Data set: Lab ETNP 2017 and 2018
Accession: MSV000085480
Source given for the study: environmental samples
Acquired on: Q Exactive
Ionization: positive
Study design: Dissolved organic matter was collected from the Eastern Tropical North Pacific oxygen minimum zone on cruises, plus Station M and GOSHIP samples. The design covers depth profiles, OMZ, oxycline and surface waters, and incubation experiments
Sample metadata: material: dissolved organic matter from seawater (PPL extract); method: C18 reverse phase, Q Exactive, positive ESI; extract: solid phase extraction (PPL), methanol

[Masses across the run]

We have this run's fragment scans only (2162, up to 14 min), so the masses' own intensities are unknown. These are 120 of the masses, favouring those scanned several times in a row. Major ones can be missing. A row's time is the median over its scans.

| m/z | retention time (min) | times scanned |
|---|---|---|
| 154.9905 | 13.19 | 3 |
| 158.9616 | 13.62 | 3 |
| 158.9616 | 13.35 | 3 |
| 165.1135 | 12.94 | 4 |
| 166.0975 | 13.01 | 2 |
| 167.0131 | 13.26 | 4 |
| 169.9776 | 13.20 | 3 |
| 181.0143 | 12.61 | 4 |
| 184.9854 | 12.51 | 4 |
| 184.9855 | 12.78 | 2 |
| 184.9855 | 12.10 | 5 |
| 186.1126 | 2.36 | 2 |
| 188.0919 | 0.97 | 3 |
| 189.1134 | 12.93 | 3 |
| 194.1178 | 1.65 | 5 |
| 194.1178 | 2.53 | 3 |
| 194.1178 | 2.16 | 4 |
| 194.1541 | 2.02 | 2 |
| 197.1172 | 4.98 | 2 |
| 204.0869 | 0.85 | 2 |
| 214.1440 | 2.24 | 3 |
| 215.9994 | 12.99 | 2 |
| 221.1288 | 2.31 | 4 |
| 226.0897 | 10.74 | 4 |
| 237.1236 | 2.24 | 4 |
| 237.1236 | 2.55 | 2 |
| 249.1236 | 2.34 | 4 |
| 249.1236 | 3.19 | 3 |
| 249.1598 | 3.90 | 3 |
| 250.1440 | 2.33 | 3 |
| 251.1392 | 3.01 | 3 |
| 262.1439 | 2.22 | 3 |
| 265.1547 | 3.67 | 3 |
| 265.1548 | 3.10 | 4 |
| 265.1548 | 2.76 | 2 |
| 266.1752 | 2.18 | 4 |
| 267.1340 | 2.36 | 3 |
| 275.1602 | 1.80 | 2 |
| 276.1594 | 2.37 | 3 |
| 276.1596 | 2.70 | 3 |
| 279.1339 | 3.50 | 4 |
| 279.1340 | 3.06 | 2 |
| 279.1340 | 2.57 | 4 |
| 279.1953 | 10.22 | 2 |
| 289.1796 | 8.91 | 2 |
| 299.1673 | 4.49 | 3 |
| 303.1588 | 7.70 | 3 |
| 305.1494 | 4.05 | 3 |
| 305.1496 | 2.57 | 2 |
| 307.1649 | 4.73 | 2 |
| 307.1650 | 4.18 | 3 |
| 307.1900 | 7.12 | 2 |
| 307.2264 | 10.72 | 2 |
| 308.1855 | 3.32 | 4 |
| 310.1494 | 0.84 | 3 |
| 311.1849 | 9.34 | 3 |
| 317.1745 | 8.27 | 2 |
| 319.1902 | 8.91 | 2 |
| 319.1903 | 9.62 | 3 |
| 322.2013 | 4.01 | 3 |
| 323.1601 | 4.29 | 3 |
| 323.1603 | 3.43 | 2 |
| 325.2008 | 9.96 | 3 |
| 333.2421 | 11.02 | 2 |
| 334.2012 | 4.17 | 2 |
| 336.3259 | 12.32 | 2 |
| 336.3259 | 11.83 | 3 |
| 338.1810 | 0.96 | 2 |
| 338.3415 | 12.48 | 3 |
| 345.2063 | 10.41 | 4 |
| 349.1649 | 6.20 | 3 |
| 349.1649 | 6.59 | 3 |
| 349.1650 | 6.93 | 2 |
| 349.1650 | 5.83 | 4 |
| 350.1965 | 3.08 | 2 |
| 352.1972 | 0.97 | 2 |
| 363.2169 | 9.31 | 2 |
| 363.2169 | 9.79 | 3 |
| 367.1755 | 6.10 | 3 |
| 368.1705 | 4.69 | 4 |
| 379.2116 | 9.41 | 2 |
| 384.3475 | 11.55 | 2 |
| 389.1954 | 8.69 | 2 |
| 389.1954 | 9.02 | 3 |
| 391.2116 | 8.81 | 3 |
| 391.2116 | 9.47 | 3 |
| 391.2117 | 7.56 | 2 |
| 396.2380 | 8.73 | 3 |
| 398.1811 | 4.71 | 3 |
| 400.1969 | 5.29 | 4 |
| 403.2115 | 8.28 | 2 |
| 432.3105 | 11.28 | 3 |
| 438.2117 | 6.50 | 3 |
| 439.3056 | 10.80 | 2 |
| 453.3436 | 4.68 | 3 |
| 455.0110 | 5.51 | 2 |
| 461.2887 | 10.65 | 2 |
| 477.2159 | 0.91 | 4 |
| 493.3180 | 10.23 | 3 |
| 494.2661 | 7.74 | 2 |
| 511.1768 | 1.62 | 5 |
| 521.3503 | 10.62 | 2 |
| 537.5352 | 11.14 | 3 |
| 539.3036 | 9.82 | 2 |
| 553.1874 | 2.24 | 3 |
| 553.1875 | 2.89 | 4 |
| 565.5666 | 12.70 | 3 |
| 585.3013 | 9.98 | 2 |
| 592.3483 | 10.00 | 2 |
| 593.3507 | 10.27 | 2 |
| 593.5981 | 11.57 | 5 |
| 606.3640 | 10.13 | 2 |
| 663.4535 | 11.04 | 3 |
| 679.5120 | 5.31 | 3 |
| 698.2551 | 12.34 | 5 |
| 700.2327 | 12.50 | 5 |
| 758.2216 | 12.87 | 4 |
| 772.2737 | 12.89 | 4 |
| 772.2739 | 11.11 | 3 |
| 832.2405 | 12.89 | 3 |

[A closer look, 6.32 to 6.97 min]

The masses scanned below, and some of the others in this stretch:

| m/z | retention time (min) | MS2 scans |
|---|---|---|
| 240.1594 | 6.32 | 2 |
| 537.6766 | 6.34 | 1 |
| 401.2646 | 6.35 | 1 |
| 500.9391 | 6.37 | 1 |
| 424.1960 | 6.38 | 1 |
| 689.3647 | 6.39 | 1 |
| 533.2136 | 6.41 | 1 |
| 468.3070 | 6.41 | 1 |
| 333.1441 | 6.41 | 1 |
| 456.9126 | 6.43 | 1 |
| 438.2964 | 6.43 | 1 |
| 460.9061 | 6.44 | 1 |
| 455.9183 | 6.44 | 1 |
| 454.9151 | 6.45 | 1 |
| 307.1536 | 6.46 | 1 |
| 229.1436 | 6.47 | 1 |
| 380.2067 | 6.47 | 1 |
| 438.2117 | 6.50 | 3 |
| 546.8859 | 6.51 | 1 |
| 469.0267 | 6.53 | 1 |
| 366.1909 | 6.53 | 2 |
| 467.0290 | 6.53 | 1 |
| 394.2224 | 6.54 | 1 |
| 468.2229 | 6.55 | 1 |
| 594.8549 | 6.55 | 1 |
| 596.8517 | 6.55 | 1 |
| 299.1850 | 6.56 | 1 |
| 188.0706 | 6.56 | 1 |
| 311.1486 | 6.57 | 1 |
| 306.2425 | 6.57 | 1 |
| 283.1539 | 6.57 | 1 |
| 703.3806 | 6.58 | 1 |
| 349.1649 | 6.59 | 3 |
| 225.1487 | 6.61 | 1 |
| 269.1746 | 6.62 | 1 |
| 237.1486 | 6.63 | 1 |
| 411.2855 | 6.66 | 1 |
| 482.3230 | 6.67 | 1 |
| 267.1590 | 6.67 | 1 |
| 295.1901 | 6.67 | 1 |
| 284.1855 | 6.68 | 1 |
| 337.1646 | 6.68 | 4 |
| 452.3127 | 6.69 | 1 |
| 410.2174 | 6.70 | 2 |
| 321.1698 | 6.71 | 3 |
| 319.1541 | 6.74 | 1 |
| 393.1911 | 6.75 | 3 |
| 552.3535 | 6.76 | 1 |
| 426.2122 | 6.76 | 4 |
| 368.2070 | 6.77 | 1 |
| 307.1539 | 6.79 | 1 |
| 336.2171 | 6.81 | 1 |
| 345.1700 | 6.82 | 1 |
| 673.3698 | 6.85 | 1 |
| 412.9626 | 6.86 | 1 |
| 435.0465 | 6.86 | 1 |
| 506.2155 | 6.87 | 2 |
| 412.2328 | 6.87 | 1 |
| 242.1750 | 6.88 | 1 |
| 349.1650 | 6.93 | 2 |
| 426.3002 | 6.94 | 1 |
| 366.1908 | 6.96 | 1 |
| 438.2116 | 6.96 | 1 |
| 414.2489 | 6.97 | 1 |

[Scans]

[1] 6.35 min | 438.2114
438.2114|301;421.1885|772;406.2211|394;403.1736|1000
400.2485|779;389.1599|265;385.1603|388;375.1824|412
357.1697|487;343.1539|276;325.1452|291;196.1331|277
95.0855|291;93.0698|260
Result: Composition C22H32NO8+; not identified further.
Peaks:
- 93.0698: C7H9+
- 95.0855: C7H11+
- 196.1331: C11H18NO2+
- 343.1539: C20H23O5+
- 357.1697: C21H25O5+
- 389.1599: C21H25O7+
- 403.1736: C22H27O7+
- 438.2114: precursor

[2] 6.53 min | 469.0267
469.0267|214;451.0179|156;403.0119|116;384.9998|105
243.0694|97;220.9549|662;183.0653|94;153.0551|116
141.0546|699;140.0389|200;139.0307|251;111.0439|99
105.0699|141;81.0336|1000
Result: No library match. Formula: undetermined. Fragments with one fitting formula: 153.0551 C8H9O3+, 141.0546 C7H9O3+, 105.0699 C8H9+, 81.0336 C5H5O+.

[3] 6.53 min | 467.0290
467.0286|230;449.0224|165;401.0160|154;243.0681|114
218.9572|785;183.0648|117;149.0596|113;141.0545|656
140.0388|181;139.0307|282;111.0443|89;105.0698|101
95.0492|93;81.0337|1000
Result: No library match. Candidate ion formulas, none certain: C19H13ClFN2O9+, score 0.18. Fragments with one fitting formula: 141.0545 C7H9O3+, 111.0443 C6H7O2+, 105.0698 C8H9+, 95.0492 C6H7O+, 81.0337 C5H5O+.

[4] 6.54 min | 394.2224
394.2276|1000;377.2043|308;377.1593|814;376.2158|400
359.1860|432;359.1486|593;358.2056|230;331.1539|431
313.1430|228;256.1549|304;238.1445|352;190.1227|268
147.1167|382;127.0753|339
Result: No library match. Formula: undetermined. Mass differences fit H2O + NH3 to 359.1860. Fragments with one fitting formula: 147.1167 C11H15+, 127.0753 C7H11O2+.

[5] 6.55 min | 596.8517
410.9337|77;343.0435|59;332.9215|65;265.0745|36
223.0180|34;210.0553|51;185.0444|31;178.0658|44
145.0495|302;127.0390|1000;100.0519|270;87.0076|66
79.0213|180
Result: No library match. Formula: undetermined. Fragments with one fitting formula: 127.0390 C6H7O3+, 87.0076 C3H3O3+.

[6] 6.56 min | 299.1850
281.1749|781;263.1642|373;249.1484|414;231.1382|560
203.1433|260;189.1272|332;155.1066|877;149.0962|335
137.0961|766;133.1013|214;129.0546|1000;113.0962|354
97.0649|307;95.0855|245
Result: Composition C16H27O5+; not identified further.
Peaks:
- 95.0855: C7H11+
- 97.0649: C6H9O+
- 113.0962: C7H13O+
- 129.0546: C6H9O3+
- 137.0961: C9H13O+
- 149.0962: C10H13O+
- 155.1066: C9H15O2+
- 189.1272: C13H17O+
- 203.1433: C14H19O+
- 231.1382: C15H19O2+
- 249.1484: C15H21O3+
- 263.1642: C16H23O3+
- 281.1749: C16H25O4+

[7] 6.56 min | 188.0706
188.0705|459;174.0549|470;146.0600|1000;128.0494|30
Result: Composition C11H10NO2+; not identified further.
Peaks:
- 146.0600: C9H8NO+
- 174.0549: C10H8NO2+
- 188.0705: precursor

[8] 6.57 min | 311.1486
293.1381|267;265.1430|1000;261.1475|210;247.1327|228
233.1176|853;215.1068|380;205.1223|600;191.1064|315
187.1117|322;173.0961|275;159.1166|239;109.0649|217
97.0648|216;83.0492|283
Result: C16H23O6+; most likely C16H22O6 as [M+H]+. No structure assigned.
Peaks:
- 83.0492: C5H7O+
- 97.0648: C6H9O+
- 109.0649: C7H9O+
- 159.1166: C12H15+
- 173.0961: C12H13O+
- 187.1117: C13H15O+
- 191.1064: C12H15O2+
- 205.1223: C13H17O2+
- 215.1068: C14H15O2+
- 233.1176: C14H17O3+
- 247.1327: C15H19O3+
- 265.1430: C15H21O4+
- 293.1381: C16H21O5+

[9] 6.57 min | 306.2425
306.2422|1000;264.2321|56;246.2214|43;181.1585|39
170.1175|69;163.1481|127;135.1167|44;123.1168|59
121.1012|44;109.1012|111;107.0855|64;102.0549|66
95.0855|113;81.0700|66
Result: Composition C19H32NO2+; not identified further.
Peaks:
- 81.0700: C6H9+
- 95.0855: C7H11+
- 102.0549: C4H8NO2+
- 107.0855: C8H11+
- 109.1012: C8H13+
- 123.1168: C9H15+
- 135.1167: C10H15+
- 163.1481: C12H19+
- 170.1175: C9H16NO2+
- 181.1585: C12H21O+
- 246.2214: C17H28N+
- 264.2321: C17H30NO+
- 306.2422: precursor

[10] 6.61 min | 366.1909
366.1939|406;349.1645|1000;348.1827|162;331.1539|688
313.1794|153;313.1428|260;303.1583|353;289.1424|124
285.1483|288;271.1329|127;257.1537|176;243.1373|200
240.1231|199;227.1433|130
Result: Composition C19H28NO6+; not identified further.
Peaks:
- 227.1433: C16H19O+
- 240.1231: C12H18NO4+
- 243.1373: C16H19O2+
- 257.1537: C17H21O2+
- 271.1329: C17H19O3+
- 285.1483: C18H21O3+
- 289.1424: C17H21O4+
- 303.1583: C18H23O4+
- 313.1428: C19H21O4+
- 331.1539: C19H23O5+
- 349.1645: C19H25O6+
- 366.1939: precursor

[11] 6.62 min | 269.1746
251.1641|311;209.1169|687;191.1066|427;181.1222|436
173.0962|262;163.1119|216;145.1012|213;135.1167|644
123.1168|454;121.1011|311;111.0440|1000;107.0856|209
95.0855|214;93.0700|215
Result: Composition C15H25O4+; not identified further.
Peaks:
- 93.0700: C7H9+
- 95.0855: C7H11+
- 107.0856: C8H11+
- 111.0440: C6H7O2+
- 123.1168: C9H15+
- 135.1167: C10H15+
- 163.1119: C11H15O+
- 173.0962: C12H13O+
- 181.1222: C11H17O2+
- 191.1066: C12H15O2+
- 209.1169: C12H17O3+
- 251.1641: C15H23O3+

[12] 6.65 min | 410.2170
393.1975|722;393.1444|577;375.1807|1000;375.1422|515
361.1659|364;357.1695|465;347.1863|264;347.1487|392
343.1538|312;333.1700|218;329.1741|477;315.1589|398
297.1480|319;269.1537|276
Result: C21H32NO7+; most likely C21H28O7 as [M+NH4]+. No structure assigned.
Peaks:
- 269.1537: C18H21O2+
- 297.1480: C19H21O3+
- 315.1589: C19H23O4+
- 329.1741: C20H25O4+
- 333.1700: C19H25O5+
- 343.1538: C20H23O5+
- 347.1487: C19H23O6+
- 347.1863: C20H27O5+
- 357.1695: C21H25O5+
- 361.1659: C20H25O6+
- 375.1807: C21H27O6+

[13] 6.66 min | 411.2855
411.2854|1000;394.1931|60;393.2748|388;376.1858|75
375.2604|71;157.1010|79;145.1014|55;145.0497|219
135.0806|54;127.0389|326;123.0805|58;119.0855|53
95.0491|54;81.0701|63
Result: Ion formula probably C22H39N2O5+.
Peaks:
- 81.0701: C6H9+
- 95.0491: C6H7O+
- 119.0855: C9H11+
- 123.0805: C8H11O+
- 127.0389: C6H7O3+
- 145.0497: C6H9O4+
- 157.1010: C12H13+
- 393.2748: C22H37N2O4+
- 411.2854: precursor

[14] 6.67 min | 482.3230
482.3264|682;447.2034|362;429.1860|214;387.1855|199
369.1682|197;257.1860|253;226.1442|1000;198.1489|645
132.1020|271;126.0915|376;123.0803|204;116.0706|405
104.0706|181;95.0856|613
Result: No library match. Candidate ion formulas, none certain: C25H44N3O6+, score 0.13. Fragments with one fitting formula: 132.1020 C6H14NO2+, 126.0915 C7H12NO+, 123.0803 C8H11O+, 116.0706 C5H10NO2+, 104.0706 C4H10NO2+, 95.0856 C7H11+.

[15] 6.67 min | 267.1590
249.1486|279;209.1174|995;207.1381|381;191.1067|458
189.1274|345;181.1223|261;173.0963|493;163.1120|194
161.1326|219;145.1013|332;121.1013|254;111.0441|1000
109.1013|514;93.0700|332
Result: Composition C15H23O4+; not identified further.
Peaks:
- 93.0700: C7H9+
- 109.1013: C8H13+
- 111.0441: C6H7O2+
- 161.1326: C12H17+
- 163.1120: C11H15O+
- 173.0963: C12H13O+
- 181.1223: C11H17O2+
- 189.1274: C13H17O+
- 191.1067: C12H15O2+
- 207.1381: C13H19O2+
- 209.1174: C12H17O3+
- 249.1486: C15H21O3+

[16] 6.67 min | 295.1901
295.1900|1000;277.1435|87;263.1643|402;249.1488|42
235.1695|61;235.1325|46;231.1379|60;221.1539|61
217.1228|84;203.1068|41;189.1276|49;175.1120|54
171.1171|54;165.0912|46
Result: Composition C17H27O4+; not identified further.
Peaks:
- 165.0912: C10H13O2+
- 175.1120: C12H15O+
- 189.1276: C13H17O+
- 217.1228: C14H17O2+
- 221.1539: C14H21O2+
- 231.1379: C15H19O2+
- 235.1325: C14H19O3+
- 235.1695: C15H23O2+
- 249.1488: C15H21O3+
- 263.1643: C16H23O3+
- 295.1900: precursor

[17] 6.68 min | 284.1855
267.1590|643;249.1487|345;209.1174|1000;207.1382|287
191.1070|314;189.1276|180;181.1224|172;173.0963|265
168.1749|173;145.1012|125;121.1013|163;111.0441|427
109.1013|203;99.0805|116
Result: C15H26NO4+; most likely C15H22O4 as [M+NH4]+. No structure assigned.
Peaks:
- 99.0805: C6H11O+
- 109.1013: C8H13+
- 111.0441: C6H7O2+
- 168.1749: C11H22N+
- 173.0963: C12H13O+
- 181.1224: C11H17O2+
- 189.1276: C13H17O+
- 191.1070: C12H15O2+
- 207.1382: C13H19O2+
- 209.1174: C12H17O3+
- 249.1487: C15H21O3+
- 267.1590: C15H23O4+

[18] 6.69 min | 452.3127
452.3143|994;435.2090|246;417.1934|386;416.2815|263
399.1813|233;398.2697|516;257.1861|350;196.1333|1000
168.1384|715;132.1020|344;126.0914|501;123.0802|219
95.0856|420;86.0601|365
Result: Ion formula probably C24H42N3O5+.
Peaks:
- 86.0601: C4H8NO+
- 95.0856: C7H11+
- 123.0802: C8H11O+
- 126.0914: C7H12NO+
- 132.1020: C6H14NO2+
- 168.1384: C10H18NO+
- 196.1333: C11H18NO2+
- 257.1861: C13H25N2O3+
- 452.3143: precursor

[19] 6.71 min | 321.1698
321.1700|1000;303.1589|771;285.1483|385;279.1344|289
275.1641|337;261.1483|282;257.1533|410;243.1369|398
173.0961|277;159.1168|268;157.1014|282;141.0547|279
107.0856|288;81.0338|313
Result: Composition C18H25O5+; not identified further.
Peaks:
- 81.0338: C5H5O+
- 107.0856: C8H11+
- 141.0547: C7H9O3+
- 157.1014: C12H13+
- 159.1168: C12H15+
- 173.0961: C12H13O+
- 243.1369: C16H19O2+
- 257.1533: C17H21O2+
- 261.1483: C16H21O3+
- 275.1641: C17H23O3+
- 285.1483: C18H21O3+
- 303.1589: C18H23O4+
- 321.1700: precursor

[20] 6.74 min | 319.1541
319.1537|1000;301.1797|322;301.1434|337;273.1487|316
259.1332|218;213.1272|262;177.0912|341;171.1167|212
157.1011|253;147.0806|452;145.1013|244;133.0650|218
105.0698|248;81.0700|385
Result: Composition C18H23O5+; not identified further.
Peaks:
- 81.0700: C6H9+
- 105.0698: C8H9+
- 133.0650: C9H9O+
- 147.0806: C10H11O+
- 157.1011: C12H13+
- 171.1167: C13H15+
- 177.0912: C11H13O2+
- 213.1272: C15H17O+
- 259.1332: C16H19O3+
- 273.1487: C17H21O3+
- 301.1434: C18H21O4+
- 319.1537: precursor

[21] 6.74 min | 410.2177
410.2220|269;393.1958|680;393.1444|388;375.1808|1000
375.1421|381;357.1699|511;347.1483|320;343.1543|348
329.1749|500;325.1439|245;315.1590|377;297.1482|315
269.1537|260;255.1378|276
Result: C21H32NO7+; most likely C21H28O7 as [M+NH4]+. No structure assigned.
Peaks:
- 269.1537: C18H21O2+
- 297.1482: C19H21O3+
- 315.1590: C19H23O4+
- 325.1439: C20H21O4+
- 329.1749: C20H25O4+
- 343.1543: C20H23O5+
- 347.1483: C19H23O6+
- 357.1699: C21H25O5+
- 375.1808: C21H27O6+
- 410.2220: precursor

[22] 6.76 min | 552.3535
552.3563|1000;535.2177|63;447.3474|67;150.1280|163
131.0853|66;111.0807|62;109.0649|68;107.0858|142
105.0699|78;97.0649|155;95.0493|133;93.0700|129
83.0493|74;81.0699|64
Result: Level 4: C30H50NO8+.
Peaks:
- 81.0699: C6H9+
- 83.0493: C5H7O+
- 93.0700: C7H9+
- 95.0493: C6H7O+
- 97.0649: C6H9O+
- 105.0699: C8H9+
- 107.0858: C8H11+
- 109.0649: C7H9O+
- 111.0807: C7H11O+
- 131.0853: C10H11+
- 150.1280: C10H16N+
- 447.3474: C28H47O4+
- 552.3563: precursor

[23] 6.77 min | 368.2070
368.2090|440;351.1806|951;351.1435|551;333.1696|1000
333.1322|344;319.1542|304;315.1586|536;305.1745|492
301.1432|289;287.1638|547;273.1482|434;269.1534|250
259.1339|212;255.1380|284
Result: C19H30NO6+; most likely C19H26O6 as [M+NH4]+. No structure assigned.
Peaks:
- 255.1380: C17H19O2+
- 259.1339: C16H19O3+
- 269.1534: C18H21O2+
- 273.1482: C17H21O3+
- 287.1638: C18H23O3+
- 301.1432: C18H21O4+
- 305.1745: C18H25O4+
- 315.1586: C19H23O4+
- 319.1542: C18H23O5+
- 333.1696: C19H25O5+
- 351.1806: C19H27O6+
- 368.2090: precursor

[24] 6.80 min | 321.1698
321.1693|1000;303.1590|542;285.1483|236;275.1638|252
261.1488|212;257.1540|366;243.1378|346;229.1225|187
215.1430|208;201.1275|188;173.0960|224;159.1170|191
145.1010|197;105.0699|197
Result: Composition C18H25O5+; not identified further.
Peaks:
- 105.0699: C8H9+
- 159.1170: C12H15+
- 173.0960: C12H13O+
- 201.1275: C14H17O+
- 215.1430: C15H19O+
- 229.1225: C15H17O2+
- 243.1378: C16H19O2+
- 257.1540: C17H21O2+
- 261.1488: C16H21O3+
- 275.1638: C17H23O3+
- 285.1483: C18H21O3+
- 303.1590: C18H23O4+
- 321.1693: precursor

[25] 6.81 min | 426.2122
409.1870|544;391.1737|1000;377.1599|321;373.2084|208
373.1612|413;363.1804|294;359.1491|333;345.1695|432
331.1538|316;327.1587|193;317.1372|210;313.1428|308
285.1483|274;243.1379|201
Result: Composition C21H32NO8+; not identified further.
Peaks:
- 243.1379: C16H19O2+
- 285.1483: C18H21O3+
- 313.1428: C19H21O4+
- 317.1372: C18H21O5+
- 327.1587: C20H23O4+
- 331.1538: C19H23O5+
- 345.1695: C20H25O5+
- 359.1491: C20H23O6+
- 363.1804: C20H27O6+
- 373.2084: C18H31NO7+•
- 377.1599: C20H25O7+
- 391.1737: C21H27O7+
- 409.1870: C21H29O8+

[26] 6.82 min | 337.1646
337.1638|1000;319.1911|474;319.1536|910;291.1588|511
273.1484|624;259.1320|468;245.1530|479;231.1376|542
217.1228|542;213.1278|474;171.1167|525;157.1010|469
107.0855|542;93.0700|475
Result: Composition C18H25O6+; not identified further.
Peaks:
- 93.0700: C7H9+
- 107.0855: C8H11+
- 157.1010: C12H13+
- 171.1167: C13H15+
- 213.1278: C15H17O+
- 217.1228: C14H17O2+
- 231.1376: C15H19O2+
- 245.1530: C16H21O2+
- 259.1320: C16H19O3+
- 273.1484: C17H21O3+
- 291.1588: C17H23O4+
- 319.1536: C18H23O5+
- 337.1638: precursor

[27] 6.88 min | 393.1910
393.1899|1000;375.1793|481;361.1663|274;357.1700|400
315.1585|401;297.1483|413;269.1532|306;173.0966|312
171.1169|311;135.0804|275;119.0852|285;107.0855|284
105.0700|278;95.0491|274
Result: Composition C21H29O7+; not identified further. Likely class: Prenol lipids.
Peaks:
- 95.0491: C6H7O+
- 105.0700: C8H9+
- 107.0855: C8H11+
- 119.0852: C9H11+
- 171.1169: C13H15+
- 173.0966: C12H13O+
- 269.1532: C18H21O2+
- 297.1483: C19H21O3+
- 315.1585: C19H23O4+
- 357.1700: C21H25O5+
- 361.1663: C20H25O6+
- 375.1793: C21H27O6+
- 393.1899: precursor

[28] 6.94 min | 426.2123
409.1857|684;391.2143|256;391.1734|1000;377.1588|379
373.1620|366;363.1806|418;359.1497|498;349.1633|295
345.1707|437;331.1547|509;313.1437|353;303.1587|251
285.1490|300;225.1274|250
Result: Composition C21H32NO8+; not identified further.
Peaks:
- 225.1274: C16H17O+
- 285.1490: C18H21O3+
- 303.1587: C18H23O4+
- 313.1437: C19H21O4+
- 331.1547: C19H23O5+
- 345.1707: C20H25O5+
- 349.1633: C19H25O6+
- 359.1497: C20H23O6+
- 363.1806: C20H27O6+
- 377.1588: C20H25O7+
- 391.1734: C21H27O7+
- 409.1857: C21H29O8+

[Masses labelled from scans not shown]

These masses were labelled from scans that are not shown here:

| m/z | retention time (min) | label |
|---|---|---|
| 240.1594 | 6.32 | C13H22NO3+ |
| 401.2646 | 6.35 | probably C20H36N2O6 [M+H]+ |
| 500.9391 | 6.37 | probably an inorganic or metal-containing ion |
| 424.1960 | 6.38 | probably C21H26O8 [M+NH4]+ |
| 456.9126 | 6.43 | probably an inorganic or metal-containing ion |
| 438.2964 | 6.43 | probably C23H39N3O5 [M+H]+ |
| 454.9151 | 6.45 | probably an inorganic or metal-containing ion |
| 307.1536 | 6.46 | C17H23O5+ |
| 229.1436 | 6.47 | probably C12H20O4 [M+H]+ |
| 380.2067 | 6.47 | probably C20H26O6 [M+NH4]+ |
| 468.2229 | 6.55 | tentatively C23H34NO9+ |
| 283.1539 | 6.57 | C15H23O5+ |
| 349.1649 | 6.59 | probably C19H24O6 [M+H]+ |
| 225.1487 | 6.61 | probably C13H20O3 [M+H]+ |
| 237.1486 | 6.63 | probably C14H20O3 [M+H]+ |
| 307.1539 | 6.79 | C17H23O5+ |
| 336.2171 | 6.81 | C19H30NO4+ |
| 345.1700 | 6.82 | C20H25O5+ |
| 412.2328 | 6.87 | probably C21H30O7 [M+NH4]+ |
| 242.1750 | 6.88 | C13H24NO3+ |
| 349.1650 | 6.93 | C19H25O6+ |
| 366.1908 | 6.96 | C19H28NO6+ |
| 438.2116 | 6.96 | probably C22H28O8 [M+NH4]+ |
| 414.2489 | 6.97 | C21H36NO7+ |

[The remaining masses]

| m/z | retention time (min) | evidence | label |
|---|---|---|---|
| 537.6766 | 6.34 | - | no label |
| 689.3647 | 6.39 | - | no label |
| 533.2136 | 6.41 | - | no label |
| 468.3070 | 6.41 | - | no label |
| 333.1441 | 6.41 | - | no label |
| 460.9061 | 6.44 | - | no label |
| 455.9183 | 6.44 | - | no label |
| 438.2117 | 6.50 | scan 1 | C22H32NO8+ |
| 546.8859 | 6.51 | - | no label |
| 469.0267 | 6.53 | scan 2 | no label |
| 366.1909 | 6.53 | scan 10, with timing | probably [M+NH4]+ of the molecule that gives 349.1649 (C19H24O6) |
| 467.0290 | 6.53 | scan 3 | no label |
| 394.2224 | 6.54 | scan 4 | no label |
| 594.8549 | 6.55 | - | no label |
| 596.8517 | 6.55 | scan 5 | no label |
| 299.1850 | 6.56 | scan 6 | C16H27O5+ |
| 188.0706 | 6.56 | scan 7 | C11H10NO2+ |
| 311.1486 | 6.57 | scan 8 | probably C16H22O6 [M+H]+ |
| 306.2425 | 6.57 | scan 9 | C19H32NO2+ |
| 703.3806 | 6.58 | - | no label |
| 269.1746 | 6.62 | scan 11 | C15H25O4+ |
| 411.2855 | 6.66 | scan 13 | tentatively C22H39N2O5+ |
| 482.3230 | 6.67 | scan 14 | no label |
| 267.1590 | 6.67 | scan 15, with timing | probably [M+H]+ of the molecule that gives 284.1855 (C15H22O4) |
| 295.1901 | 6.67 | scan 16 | C17H27O4+ |
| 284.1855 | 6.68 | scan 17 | probably C15H22O4 [M+NH4]+ |
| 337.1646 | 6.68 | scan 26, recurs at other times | C18H25O6+ (perhaps background, or a peak's tail) |
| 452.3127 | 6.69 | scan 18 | tentatively C24H42N3O5+ |
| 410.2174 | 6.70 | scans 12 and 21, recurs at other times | probably C21H28O7 [M+NH4]+ (perhaps background, or a peak's tail) |
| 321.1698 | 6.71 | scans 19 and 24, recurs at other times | C18H25O5+ (perhaps background, or a peak's tail) |
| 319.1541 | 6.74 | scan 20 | C18H23O5+ |
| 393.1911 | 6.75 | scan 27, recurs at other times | C21H29O7+ (perhaps background, or a peak's tail) |
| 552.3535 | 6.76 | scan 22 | C30H50NO8+ |
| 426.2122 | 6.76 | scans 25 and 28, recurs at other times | C21H32NO8+ (perhaps background, or a peak's tail) |
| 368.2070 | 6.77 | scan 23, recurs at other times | probably C19H26O6 [M+NH4]+ (perhaps background, or a peak's tail) |
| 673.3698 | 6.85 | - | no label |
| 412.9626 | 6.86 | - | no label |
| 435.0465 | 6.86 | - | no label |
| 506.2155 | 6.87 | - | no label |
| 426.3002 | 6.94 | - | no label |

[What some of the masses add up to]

- At 6.59 min, 2 masses probably come from one molecule, C19H24O6: 349.1649 [M+H]+ and 366.1909 [M+NH4]+.
- At 6.68 min, 2 masses probably come from one molecule, C15H22O4: 284.1855 [M+NH4]+ and 267.1590 [M+H]+.